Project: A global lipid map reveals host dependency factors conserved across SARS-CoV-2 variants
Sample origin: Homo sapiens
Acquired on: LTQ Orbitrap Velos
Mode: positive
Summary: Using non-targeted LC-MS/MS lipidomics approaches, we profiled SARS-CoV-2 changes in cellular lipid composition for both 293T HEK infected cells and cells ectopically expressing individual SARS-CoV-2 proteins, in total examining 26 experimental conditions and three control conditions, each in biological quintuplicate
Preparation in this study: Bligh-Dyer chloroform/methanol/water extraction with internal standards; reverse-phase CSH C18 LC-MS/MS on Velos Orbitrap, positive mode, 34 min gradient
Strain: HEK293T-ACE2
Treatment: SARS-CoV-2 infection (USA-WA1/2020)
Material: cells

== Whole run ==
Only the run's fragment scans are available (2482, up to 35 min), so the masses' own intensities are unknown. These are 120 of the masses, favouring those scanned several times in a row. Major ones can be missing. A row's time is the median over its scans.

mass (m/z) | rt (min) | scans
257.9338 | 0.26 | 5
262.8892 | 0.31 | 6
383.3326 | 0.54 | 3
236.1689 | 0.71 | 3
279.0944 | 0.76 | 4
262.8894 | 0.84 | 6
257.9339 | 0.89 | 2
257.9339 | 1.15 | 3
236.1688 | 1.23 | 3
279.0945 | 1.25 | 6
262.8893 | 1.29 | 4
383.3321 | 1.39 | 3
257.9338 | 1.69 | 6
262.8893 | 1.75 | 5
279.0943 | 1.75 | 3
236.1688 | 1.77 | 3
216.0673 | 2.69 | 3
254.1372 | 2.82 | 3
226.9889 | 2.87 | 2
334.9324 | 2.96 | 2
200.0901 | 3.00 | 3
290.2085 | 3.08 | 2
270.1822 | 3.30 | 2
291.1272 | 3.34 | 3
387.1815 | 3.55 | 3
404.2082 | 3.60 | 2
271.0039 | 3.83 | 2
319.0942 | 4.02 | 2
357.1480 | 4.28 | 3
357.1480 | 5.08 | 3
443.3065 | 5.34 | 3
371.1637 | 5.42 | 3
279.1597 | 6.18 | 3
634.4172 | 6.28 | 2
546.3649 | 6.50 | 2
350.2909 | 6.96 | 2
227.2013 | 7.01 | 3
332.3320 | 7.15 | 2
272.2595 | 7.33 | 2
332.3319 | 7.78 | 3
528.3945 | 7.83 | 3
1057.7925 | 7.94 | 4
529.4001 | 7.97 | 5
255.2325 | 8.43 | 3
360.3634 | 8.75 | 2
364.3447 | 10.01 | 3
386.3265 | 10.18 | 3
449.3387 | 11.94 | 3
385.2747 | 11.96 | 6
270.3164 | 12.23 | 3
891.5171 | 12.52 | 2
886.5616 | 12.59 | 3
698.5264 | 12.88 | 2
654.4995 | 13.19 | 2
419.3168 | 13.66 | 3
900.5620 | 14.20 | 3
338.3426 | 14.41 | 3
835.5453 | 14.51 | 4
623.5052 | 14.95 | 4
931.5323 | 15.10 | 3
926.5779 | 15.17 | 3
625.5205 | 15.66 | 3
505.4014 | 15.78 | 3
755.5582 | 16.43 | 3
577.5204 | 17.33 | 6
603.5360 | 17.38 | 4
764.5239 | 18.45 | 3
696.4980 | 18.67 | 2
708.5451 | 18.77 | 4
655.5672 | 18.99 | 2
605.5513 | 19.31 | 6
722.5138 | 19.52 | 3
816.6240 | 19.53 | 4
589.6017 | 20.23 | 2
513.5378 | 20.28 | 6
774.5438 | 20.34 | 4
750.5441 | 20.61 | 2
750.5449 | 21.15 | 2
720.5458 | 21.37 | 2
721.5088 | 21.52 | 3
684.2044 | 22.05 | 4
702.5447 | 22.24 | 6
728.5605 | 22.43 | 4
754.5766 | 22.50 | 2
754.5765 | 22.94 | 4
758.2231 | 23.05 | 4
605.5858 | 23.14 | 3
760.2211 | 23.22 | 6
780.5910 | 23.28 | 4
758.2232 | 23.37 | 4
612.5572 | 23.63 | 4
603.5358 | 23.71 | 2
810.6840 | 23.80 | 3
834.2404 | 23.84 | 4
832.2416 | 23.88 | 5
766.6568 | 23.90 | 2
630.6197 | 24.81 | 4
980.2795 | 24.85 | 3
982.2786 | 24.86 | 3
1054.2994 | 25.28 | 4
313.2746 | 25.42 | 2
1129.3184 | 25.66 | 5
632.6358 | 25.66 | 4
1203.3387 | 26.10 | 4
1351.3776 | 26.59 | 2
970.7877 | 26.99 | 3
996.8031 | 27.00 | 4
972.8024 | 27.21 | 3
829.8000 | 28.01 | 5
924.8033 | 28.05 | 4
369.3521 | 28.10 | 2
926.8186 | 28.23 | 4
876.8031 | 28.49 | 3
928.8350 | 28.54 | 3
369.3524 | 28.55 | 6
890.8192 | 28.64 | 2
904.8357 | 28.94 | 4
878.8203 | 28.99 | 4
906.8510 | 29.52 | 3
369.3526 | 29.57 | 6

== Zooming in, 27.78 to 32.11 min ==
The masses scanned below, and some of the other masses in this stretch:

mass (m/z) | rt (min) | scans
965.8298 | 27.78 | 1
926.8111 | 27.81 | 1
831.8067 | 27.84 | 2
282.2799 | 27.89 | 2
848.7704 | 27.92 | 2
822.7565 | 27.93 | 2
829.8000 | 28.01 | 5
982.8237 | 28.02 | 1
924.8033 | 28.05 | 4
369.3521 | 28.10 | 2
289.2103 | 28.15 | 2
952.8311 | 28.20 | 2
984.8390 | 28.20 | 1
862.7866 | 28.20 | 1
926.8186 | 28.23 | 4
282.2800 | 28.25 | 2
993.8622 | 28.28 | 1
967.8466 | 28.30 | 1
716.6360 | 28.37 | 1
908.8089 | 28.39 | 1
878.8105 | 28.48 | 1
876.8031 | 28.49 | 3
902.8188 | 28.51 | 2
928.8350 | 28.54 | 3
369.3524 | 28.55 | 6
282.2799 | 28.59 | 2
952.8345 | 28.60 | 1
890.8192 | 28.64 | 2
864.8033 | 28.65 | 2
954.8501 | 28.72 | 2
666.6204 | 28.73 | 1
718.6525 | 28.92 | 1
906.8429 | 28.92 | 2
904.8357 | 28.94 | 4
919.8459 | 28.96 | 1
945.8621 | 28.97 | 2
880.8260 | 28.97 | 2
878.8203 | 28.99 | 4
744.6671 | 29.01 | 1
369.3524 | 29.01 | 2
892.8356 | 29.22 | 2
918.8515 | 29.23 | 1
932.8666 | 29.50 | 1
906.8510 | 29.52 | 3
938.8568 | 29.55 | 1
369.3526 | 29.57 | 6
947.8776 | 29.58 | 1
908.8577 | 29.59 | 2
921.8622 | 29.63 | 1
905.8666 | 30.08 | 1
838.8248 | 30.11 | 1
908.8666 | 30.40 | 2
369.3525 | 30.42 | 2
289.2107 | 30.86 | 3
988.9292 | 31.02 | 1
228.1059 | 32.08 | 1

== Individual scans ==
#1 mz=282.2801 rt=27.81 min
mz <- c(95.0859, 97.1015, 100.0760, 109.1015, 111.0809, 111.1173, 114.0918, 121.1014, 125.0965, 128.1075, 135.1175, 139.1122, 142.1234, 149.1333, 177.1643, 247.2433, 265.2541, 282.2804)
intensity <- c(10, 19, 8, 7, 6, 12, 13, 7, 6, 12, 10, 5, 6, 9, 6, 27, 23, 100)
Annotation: FA 18:1 amide, C18H35NO, [M+H]+ (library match).
Fragment ions:
m/z 282.2804 C18H36NO+ precursor
m/z 265.2541 C18H33O+ (NH3 lost)
m/z 247.2433 C18H31+ (H2O + NH3 lost)
m/z 149.1333 C11H17+
m/z 142.1234 C8H16NO+
m/z 139.1122 C9H15O+
m/z 135.1175 C10H15+
m/z 128.1075 C7H14NO+
m/z 125.0965 C8H13O+
m/z 121.1014 C9H13+
m/z 114.0918 C6H12NO+
m/z 111.1173 C8H15+
m/z 111.0809 C7H11O+
m/z 109.1015 C8H13+
m/z 100.0760 C5H10NO+
m/z 97.1015 C7H13+
m/z 95.0859 C7H11+

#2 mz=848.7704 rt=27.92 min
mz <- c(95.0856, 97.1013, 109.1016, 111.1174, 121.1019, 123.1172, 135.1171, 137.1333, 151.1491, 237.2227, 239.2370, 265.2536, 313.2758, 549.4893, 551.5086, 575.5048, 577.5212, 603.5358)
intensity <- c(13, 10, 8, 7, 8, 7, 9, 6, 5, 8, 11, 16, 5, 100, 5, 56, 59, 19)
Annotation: triacylglycerol; TG 50:2; C53H98O6; [M+NH4]+.
Fragment ions:
m/z 603.5358 C39H71O4+
m/z 577.5212 C37H69O4+
m/z 575.5048 C37H67O4+
m/z 549.4893 C35H65O4+
m/z 313.2758 C19H37O3+
m/z 265.2536 C18H33O+
m/z 239.2370 C16H31O+
m/z 237.2227 C16H29O+
m/z 151.1491 C11H19+
m/z 137.1333 C10H17+
m/z 135.1171 C10H15+
m/z 123.1172 C9H15+
m/z 121.1019 C9H13+
m/z 111.1174 C8H15+
m/z 109.1016 C8H13+
m/z 97.1013 C7H13+
m/z 95.0856 C7H11+

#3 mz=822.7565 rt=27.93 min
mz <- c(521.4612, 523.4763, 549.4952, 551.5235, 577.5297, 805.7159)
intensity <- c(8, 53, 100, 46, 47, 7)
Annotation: The ion is C51H100NO6+.

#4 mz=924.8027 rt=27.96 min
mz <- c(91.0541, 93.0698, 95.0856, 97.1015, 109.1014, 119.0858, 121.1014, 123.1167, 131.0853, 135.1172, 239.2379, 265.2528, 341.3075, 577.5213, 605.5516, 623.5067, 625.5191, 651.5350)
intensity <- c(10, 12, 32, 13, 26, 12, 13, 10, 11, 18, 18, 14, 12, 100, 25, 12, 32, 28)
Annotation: triacylglycerol; TG 56:6; C59H102O6; [M+NH4]+.
Fragment ions:
m/z 651.5350 C43H71O4+
m/z 625.5191 C41H69O4+
m/z 623.5067 C41H67O4+
m/z 605.5516 C39H73O4+
m/z 577.5213 C37H69O4+
m/z 265.2528 C18H33O+
m/z 239.2379 C16H31O+
m/z 135.1172 C10H15+
m/z 131.0853 C10H11+
m/z 123.1167 C9H15+
m/z 121.1014 C9H13+
m/z 119.0858 C9H11+
m/z 109.1014 C8H13+
m/z 97.1015 C7H13+
m/z 95.0856 C7H11+
m/z 93.0698 C7H9+
m/z 91.0541 C7H7+

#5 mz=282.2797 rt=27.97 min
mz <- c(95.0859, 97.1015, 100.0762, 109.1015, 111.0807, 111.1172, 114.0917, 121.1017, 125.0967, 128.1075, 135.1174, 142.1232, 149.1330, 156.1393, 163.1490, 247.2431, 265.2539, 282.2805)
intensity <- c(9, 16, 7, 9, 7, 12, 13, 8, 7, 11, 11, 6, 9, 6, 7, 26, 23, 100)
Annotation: [M+H]+ of FA 18:1 amide, C18H35NO; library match, given at the level the spectrum supports.
Fragment ions:
m/z 282.2805 C18H36NO+ precursor
m/z 265.2539 C18H33O+ (NH3 lost)
m/z 247.2431 C18H31+ (H2O + NH3 lost)
m/z 156.1393 C9H18NO+
m/z 149.1330 C11H17+
m/z 142.1232 C8H16NO+
m/z 135.1174 C10H15+
m/z 128.1075 C7H14NO+
m/z 125.0967 C8H13O+
m/z 121.1017 C9H13+
m/z 114.0917 C6H12NO+
m/z 111.1172 C8H15+
m/z 111.0807 C7H11O+
m/z 109.1015 C8H13+
m/z 100.0762 C5H10NO+
m/z 97.1015 C7H13+
m/z 95.0859 C7H11+

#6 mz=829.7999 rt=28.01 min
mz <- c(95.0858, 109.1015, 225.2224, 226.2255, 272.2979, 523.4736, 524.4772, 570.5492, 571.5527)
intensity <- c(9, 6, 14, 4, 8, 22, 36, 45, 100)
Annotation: By mass alone: 109.1015 C8H13+, 95.0858 C7H11+.

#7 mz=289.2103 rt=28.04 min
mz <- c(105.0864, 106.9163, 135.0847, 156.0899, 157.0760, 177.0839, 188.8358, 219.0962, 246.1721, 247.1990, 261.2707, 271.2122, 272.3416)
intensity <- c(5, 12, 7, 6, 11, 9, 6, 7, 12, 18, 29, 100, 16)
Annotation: Losses from the precursor: C2H2O to 247.1990.

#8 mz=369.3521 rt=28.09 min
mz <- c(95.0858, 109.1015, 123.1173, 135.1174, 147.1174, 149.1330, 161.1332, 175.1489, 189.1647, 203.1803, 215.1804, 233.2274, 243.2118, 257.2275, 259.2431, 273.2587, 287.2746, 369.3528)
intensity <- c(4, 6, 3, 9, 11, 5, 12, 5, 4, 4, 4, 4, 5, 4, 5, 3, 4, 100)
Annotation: The ion is C27H45+. Confidence 1.00.
Fragment ions:
m/z 369.3528 C27H45+ precursor
m/z 287.2746 C21H35+ (C6H10 lost)
m/z 273.2587 C20H33+ (C7H12 lost)
m/z 259.2431 C19H31+
m/z 257.2275 C19H29+
m/z 243.2118 C18H27+
m/z 233.2274 C17H29+
m/z 215.1804 C16H23+
m/z 203.1803 C15H23+
m/z 189.1647 C14H21+
m/z 175.1489 C13H19+
m/z 161.1332 C12H17+
m/z 149.1330 C11H17+
m/z 147.1174 C11H15+
m/z 135.1174 C10H15+
m/z 123.1173 C9H15+
m/z 109.1015 C8H13+
m/z 95.0858 C7H11+

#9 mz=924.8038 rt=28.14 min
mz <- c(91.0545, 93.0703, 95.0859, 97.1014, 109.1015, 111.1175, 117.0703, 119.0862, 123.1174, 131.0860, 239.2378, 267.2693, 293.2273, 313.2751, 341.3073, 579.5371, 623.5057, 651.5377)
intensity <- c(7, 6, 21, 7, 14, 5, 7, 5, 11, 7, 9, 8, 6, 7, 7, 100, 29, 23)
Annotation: [M+NH4]+ of TG 56:6, C59H102O6 (rule-based lipid annotation). Sum composition; the individual chains are not resolved.
Fragment ions:
m/z 651.5377 C43H71O4+
m/z 623.5057 C41H67O4+
m/z 579.5371 C37H71O4+
m/z 341.3073 C21H41O3+
m/z 313.2751 C19H37O3+
m/z 293.2273 C22H29+
m/z 267.2693 C18H35O+
m/z 239.2378 C16H31O+
m/z 131.0860 C10H11+
m/z 123.1174 C9H15+
m/z 119.0862 C9H11+
m/z 117.0703 C9H9+
m/z 111.1175 C8H15+
m/z 109.1015 C8H13+
m/z 97.1014 C7H13+
m/z 95.0859 C7H11+
m/z 93.0703 C7H9+
m/z 91.0545 C7H7+

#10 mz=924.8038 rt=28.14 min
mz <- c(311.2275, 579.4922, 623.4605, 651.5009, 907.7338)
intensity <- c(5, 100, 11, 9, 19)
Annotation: Tentative composition C59H106NO6+. This scan alone may not settle the call. Some main peaks are unassigned, so the spectrum may be mixed.

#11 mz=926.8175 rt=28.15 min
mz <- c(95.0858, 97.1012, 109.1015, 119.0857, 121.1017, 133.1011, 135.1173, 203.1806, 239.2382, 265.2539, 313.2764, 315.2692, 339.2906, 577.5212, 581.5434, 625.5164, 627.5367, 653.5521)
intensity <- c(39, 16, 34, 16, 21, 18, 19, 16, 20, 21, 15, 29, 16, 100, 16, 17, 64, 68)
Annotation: Level 3: TG 56:5 | C59H104O6 | [M+NH4]+. Only the total of carbons and double bonds is known.
Fragment ions:
m/z 653.5521 C43H73O4+
m/z 627.5367 C41H71O4+
m/z 577.5212 C37H69O4+
m/z 339.2906 C21H39O3+
m/z 315.2692 C22H35O+
m/z 313.2764 C22H35N+•
m/z 265.2539 C18H33O+
m/z 239.2382 C16H31O+
m/z 203.1806 C15H23+
m/z 135.1173 C10H15+
m/z 133.1011 C10H13+
m/z 121.1017 C9H13+
m/z 119.0857 C9H11+
m/z 109.1015 C8H13+
m/z 97.1012 C7H13+
m/z 95.0858 C7H11+

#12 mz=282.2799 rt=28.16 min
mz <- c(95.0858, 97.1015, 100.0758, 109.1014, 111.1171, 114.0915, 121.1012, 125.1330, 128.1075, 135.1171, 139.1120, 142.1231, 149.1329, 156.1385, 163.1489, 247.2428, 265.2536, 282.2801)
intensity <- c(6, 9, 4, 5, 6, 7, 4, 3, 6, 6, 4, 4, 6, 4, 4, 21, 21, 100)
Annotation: [M+H]+ of FA 18:1 amide, C18H35NO; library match, given at the level the spectrum supports.
Fragment ions:
m/z 282.2801 C18H36NO+ precursor
m/z 265.2536 C18H33O+ (NH3 lost)
m/z 247.2428 C18H31+ (H2O + NH3 lost)
m/z 156.1385 C9H18NO+
m/z 149.1329 C11H17+
m/z 142.1231 C8H16NO+
m/z 139.1120 C9H15O+
m/z 135.1171 C10H15+
m/z 128.1075 C7H14NO+
m/z 125.1330 C9H17+
m/z 121.1012 C9H13+
m/z 114.0915 C6H12NO+
m/z 111.1171 C8H15+
m/z 109.1014 C8H13+
m/z 100.0758 C5H10NO+
m/z 97.1015 C7H13+
m/z 95.0858 C7H11+

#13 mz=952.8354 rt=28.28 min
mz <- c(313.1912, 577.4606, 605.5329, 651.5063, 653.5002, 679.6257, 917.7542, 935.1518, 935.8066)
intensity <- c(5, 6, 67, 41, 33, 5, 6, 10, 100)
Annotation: Likely formula C61H106O6 ([M+NH4]+, ion C61H110NO6+). Confidence 0.95.
Fragment ions:
m/z 935.8066 C61H107O6+ (NH3 lost)
m/z 679.6257 C43H83O5+
m/z 605.5329 C42H69O2+

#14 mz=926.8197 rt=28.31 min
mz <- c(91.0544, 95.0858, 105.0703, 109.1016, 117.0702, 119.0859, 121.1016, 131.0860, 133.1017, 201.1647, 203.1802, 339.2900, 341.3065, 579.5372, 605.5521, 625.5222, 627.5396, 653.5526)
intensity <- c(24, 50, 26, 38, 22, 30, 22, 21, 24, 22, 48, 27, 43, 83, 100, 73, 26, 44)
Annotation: [M+NH4]+ of TG 56:5, C59H104O6 (rule-based lipid annotation).
Fragment ions:
m/z 653.5526 C43H73O4+
m/z 625.5222 C41H69O4+
m/z 605.5521 C39H73O4+
m/z 579.5372 C37H71O4+
m/z 341.3065 C21H41O3+
m/z 339.2900 C21H39O3+
m/z 203.1802 C15H23+
m/z 201.1647 C15H21+
m/z 133.1017 C10H13+
m/z 131.0860 C10H11+
m/z 121.1016 C9H13+
m/z 119.0859 C9H11+
m/z 117.0702 C9H9+
m/z 109.1016 C8H13+
m/z 105.0703 C8H9+
m/z 95.0858 C7H11+
m/z 91.0544 C7H7+

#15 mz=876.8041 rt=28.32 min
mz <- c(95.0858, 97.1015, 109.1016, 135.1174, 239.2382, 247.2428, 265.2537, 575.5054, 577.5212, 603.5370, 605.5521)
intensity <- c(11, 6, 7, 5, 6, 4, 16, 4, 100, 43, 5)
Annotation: [M+NH4]+ of TG 52:2, C55H102O6 (rule-based lipid annotation).
Fragment ions:
m/z 605.5521 C39H73O4+
m/z 603.5370 C39H71O4+
m/z 577.5212 C37H69O4+
m/z 575.5054 C37H67O4+
m/z 265.2537 C18H33O+
m/z 247.2428 C18H31+
m/z 239.2382 C16H31O+
m/z 135.1174 C10H15+
m/z 109.1016 C8H13+
m/z 97.1015 C7H13+
m/z 95.0858 C7H11+

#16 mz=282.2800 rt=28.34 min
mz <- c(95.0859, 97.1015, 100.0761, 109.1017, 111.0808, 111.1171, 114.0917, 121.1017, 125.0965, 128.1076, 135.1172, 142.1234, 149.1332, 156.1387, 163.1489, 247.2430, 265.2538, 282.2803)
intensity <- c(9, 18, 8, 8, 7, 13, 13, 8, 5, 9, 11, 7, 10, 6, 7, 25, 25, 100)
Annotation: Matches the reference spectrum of FA 18:1 amide: C18H35NO, ion [M+H]+.
Fragment ions:
m/z 282.2803 C18H36NO+ precursor
m/z 265.2538 C18H33O+ (NH3 lost)
m/z 247.2430 C18H31+ (H2O + NH3 lost)
m/z 156.1387 C9H18NO+
m/z 149.1332 C11H17+
m/z 142.1234 C8H16NO+
m/z 135.1172 C10H15+
m/z 128.1076 C7H14NO+
m/z 125.0965 C8H13O+
m/z 121.1017 C9H13+
m/z 114.0917 C6H12NO+
m/z 111.1171 C8H15+
m/z 111.0808 C7H11O+
m/z 109.1017 C8H13+
m/z 100.0761 C5H10NO+
m/z 97.1015 C7H13+
m/z 95.0859 C7H11+

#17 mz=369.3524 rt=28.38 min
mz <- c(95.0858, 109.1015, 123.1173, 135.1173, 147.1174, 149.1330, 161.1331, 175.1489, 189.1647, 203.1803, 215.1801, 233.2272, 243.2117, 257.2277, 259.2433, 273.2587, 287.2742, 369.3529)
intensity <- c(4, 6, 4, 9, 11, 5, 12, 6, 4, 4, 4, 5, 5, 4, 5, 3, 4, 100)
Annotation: The ion is C27H45+. Confidence 1.00.
Fragment ions:
m/z 369.3529 C27H45+ precursor
m/z 287.2742 C21H35+ (C6H10 lost)
m/z 273.2587 C20H33+ (C7H12 lost)
m/z 259.2433 C19H31+
m/z 257.2277 C19H29+
m/z 243.2117 C18H27+
m/z 233.2272 C17H29+
m/z 215.1801 C16H23+
m/z 203.1803 C15H23+
m/z 189.1647 C14H21+
m/z 175.1489 C13H19+
m/z 161.1331 C12H17+
m/z 149.1330 C11H17+
m/z 147.1174 C11H15+
m/z 135.1173 C10H15+
m/z 123.1173 C9H15+
m/z 109.1015 C8H13+
m/z 95.0858 C7H11+

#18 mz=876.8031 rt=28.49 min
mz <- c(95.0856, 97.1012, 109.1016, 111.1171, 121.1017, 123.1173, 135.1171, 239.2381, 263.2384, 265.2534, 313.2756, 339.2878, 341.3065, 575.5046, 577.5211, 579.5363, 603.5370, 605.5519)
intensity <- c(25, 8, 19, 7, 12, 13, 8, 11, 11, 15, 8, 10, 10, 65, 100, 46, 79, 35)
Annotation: Level 3: TG 52:2 | C55H102O6 | [M+NH4]+. Only the total of carbons and double bonds is known.
Fragment ions:
m/z 605.5519 C39H73O4+
m/z 603.5370 C39H71O4+
m/z 579.5363 C37H71O4+
m/z 577.5211 C37H69O4+
m/z 575.5046 C37H67O4+
m/z 341.3065 C21H41O3+
m/z 313.2756 C19H37O3+
m/z 265.2534 C18H33O+
m/z 263.2384 C18H31O+
m/z 239.2381 C16H31O+
m/z 135.1171 C10H15+
m/z 123.1173 C9H15+
m/z 121.1017 C9H13+
m/z 111.1171 C8H15+
m/z 109.1016 C8H13+
m/z 97.1012 C7H13+
m/z 95.0856 C7H11+

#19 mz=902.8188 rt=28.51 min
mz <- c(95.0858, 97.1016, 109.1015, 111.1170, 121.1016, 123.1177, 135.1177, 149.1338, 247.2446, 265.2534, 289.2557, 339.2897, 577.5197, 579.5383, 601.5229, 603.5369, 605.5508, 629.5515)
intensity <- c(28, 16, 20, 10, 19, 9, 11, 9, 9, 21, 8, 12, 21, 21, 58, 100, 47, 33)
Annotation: [M+NH4]+ of TG 54:3, C57H104O6 (rule-based lipid annotation).
Fragment ions:
m/z 629.5515 C41H73O4+
m/z 605.5508 C39H73O4+
m/z 603.5369 C39H71O4+
m/z 601.5229 C39H69O4+
m/z 579.5383 C37H71O4+
m/z 577.5197 C37H69O4+
m/z 339.2897 C21H39O3+
m/z 265.2534 C18H33O+
m/z 149.1338 C11H17+
m/z 135.1177 C10H15+
m/z 123.1177 C9H15+
m/z 121.1016 C9H13+
m/z 111.1170 C8H15+
m/z 109.1015 C8H13+
m/z 97.1016 C7H13+
m/z 95.0858 C7H11+

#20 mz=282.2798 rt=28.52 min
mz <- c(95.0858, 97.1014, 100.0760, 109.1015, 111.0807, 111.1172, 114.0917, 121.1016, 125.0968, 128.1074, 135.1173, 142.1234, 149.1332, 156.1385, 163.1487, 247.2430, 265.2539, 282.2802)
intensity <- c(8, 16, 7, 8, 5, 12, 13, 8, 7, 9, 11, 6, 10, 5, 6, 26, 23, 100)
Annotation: C18H35NO, seen as [M+H]+: FA 18:1 amide.
Fragment ions:
m/z 282.2802 C18H36NO+ precursor
m/z 265.2539 C18H33O+ (NH3 lost)
m/z 247.2430 C18H31+ (H2O + NH3 lost)
m/z 156.1385 C9H18NO+
m/z 149.1332 C11H17+
m/z 142.1234 C8H16NO+
m/z 135.1173 C10H15+
m/z 128.1074 C7H14NO+
m/z 125.0968 C8H13O+
m/z 121.1016 C9H13+
m/z 114.0917 C6H12NO+
m/z 111.1172 C8H15+
m/z 111.0807 C7H11O+
m/z 109.1015 C8H13+
m/z 100.0760 C5H10NO+
m/z 97.1014 C7H13+
m/z 95.0858 C7H11+

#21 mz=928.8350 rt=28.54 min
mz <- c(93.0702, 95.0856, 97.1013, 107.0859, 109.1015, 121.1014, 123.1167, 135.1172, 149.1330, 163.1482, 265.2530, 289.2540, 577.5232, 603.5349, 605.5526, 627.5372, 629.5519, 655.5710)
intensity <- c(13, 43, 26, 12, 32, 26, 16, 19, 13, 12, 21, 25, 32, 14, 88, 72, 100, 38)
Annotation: Lipid: TG 56:4 (C59H106O6, [M+NH4]+).
Fragment ions:
m/z 629.5519 C41H73O4+
m/z 627.5372 C41H71O4+
m/z 605.5526 C39H73O4+
m/z 603.5349 C39H71O4+
m/z 289.2540 C20H33O+
m/z 265.2530 C18H33O+
m/z 163.1482 C12H19+
m/z 149.1330 C11H17+
m/z 135.1172 C10H15+
m/z 123.1167 C9H15+
m/z 121.1014 C9H13+
m/z 109.1015 C8H13+
m/z 107.0859 C8H11+
m/z 97.1013 C7H13+
m/z 95.0856 C7H11+
m/z 93.0702 C7H9+

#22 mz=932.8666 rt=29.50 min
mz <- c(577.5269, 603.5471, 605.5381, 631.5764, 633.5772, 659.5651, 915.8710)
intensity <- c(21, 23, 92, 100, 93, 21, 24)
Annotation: The ion is C59H114NO6+. Confidence 1.00.
Fragment ions:
m/z 605.5381 C38H71NO4+•

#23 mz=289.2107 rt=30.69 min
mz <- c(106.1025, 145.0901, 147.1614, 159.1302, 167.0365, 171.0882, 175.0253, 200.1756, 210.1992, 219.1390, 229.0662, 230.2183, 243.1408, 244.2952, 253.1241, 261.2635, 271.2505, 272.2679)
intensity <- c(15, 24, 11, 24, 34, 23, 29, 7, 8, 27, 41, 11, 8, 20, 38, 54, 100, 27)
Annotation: By mass alone: 147.1614 C6H19N4+.

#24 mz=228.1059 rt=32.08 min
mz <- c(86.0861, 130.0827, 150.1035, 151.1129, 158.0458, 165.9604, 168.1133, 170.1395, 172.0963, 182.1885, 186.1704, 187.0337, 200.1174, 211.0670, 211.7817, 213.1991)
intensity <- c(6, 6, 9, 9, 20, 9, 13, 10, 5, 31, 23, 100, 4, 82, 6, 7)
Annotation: By mass alone: 168.1133 C8H14N3O+, 150.1035 C8H12N3+.

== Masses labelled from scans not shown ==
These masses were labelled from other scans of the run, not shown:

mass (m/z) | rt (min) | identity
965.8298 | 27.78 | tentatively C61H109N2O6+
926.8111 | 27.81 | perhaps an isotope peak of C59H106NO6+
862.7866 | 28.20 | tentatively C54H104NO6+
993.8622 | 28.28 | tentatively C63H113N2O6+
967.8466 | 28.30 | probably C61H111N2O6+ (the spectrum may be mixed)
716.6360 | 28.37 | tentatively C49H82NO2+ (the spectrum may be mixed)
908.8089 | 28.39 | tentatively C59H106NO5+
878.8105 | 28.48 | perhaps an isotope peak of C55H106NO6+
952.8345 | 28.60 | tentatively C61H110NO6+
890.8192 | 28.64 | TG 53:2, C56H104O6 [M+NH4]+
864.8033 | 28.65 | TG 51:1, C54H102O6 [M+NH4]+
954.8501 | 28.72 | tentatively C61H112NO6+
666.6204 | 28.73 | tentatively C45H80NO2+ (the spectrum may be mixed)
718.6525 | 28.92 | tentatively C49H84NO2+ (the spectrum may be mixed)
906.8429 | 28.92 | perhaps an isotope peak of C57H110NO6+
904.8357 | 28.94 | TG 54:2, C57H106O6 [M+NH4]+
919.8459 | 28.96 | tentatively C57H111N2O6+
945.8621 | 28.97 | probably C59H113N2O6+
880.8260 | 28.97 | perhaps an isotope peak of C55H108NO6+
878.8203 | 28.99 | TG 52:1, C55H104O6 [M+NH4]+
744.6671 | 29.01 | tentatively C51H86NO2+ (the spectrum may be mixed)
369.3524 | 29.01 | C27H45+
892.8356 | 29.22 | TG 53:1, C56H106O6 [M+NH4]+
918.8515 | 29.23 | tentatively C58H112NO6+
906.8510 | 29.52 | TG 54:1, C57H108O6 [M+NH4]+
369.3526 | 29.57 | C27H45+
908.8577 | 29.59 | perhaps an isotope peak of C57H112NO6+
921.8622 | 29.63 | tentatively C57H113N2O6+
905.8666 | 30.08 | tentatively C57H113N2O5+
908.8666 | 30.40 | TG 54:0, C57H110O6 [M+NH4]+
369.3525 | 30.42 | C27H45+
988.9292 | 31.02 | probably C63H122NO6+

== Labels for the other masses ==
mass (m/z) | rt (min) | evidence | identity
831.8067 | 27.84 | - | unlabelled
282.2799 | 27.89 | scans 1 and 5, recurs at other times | putatively FA 18:1 amide, C18H35NO [M+H]+, usually a lab contaminant (perhaps background, or a peak's tail)
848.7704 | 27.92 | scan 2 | TG 50:2, C53H98O6 [M+NH4]+
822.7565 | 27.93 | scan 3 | probably C51H100NO6+
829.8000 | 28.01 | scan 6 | unlabelled
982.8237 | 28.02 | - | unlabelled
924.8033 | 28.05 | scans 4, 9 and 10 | TG 56:6, C59H102O6 [M+NH4]+
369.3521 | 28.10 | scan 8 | C27H45+
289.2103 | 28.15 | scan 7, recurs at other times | unlabelled (perhaps background, or a peak's tail)
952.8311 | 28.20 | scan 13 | probably C61H106O6 [M+NH4]+
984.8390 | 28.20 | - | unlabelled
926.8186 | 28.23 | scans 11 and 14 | TG 56:5, C59H104O6 [M+NH4]+
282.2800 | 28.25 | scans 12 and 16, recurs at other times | putatively FA 18:1 amide, C18H35NO [M+H]+, usually a lab contaminant (perhaps background, or a peak's tail)
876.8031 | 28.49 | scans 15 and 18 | TG 52:2, C55H102O6 [M+NH4]+
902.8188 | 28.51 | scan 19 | TG 54:3, C57H104O6 [M+NH4]+
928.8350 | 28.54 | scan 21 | TG 56:4, C59H106O6 [M+NH4]+
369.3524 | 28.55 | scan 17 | C27H45+
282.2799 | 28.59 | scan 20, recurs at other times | putatively FA 18:1 amide, C18H35NO [M+H]+, usually a lab contaminant (perhaps background, or a peak's tail)
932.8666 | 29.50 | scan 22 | C59H114NO6+
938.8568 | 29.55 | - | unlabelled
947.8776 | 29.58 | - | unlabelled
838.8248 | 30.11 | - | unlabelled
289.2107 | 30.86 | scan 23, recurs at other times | unlabelled (perhaps background, or a peak's tail)
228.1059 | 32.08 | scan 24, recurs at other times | unlabelled (perhaps background, or a peak's tail)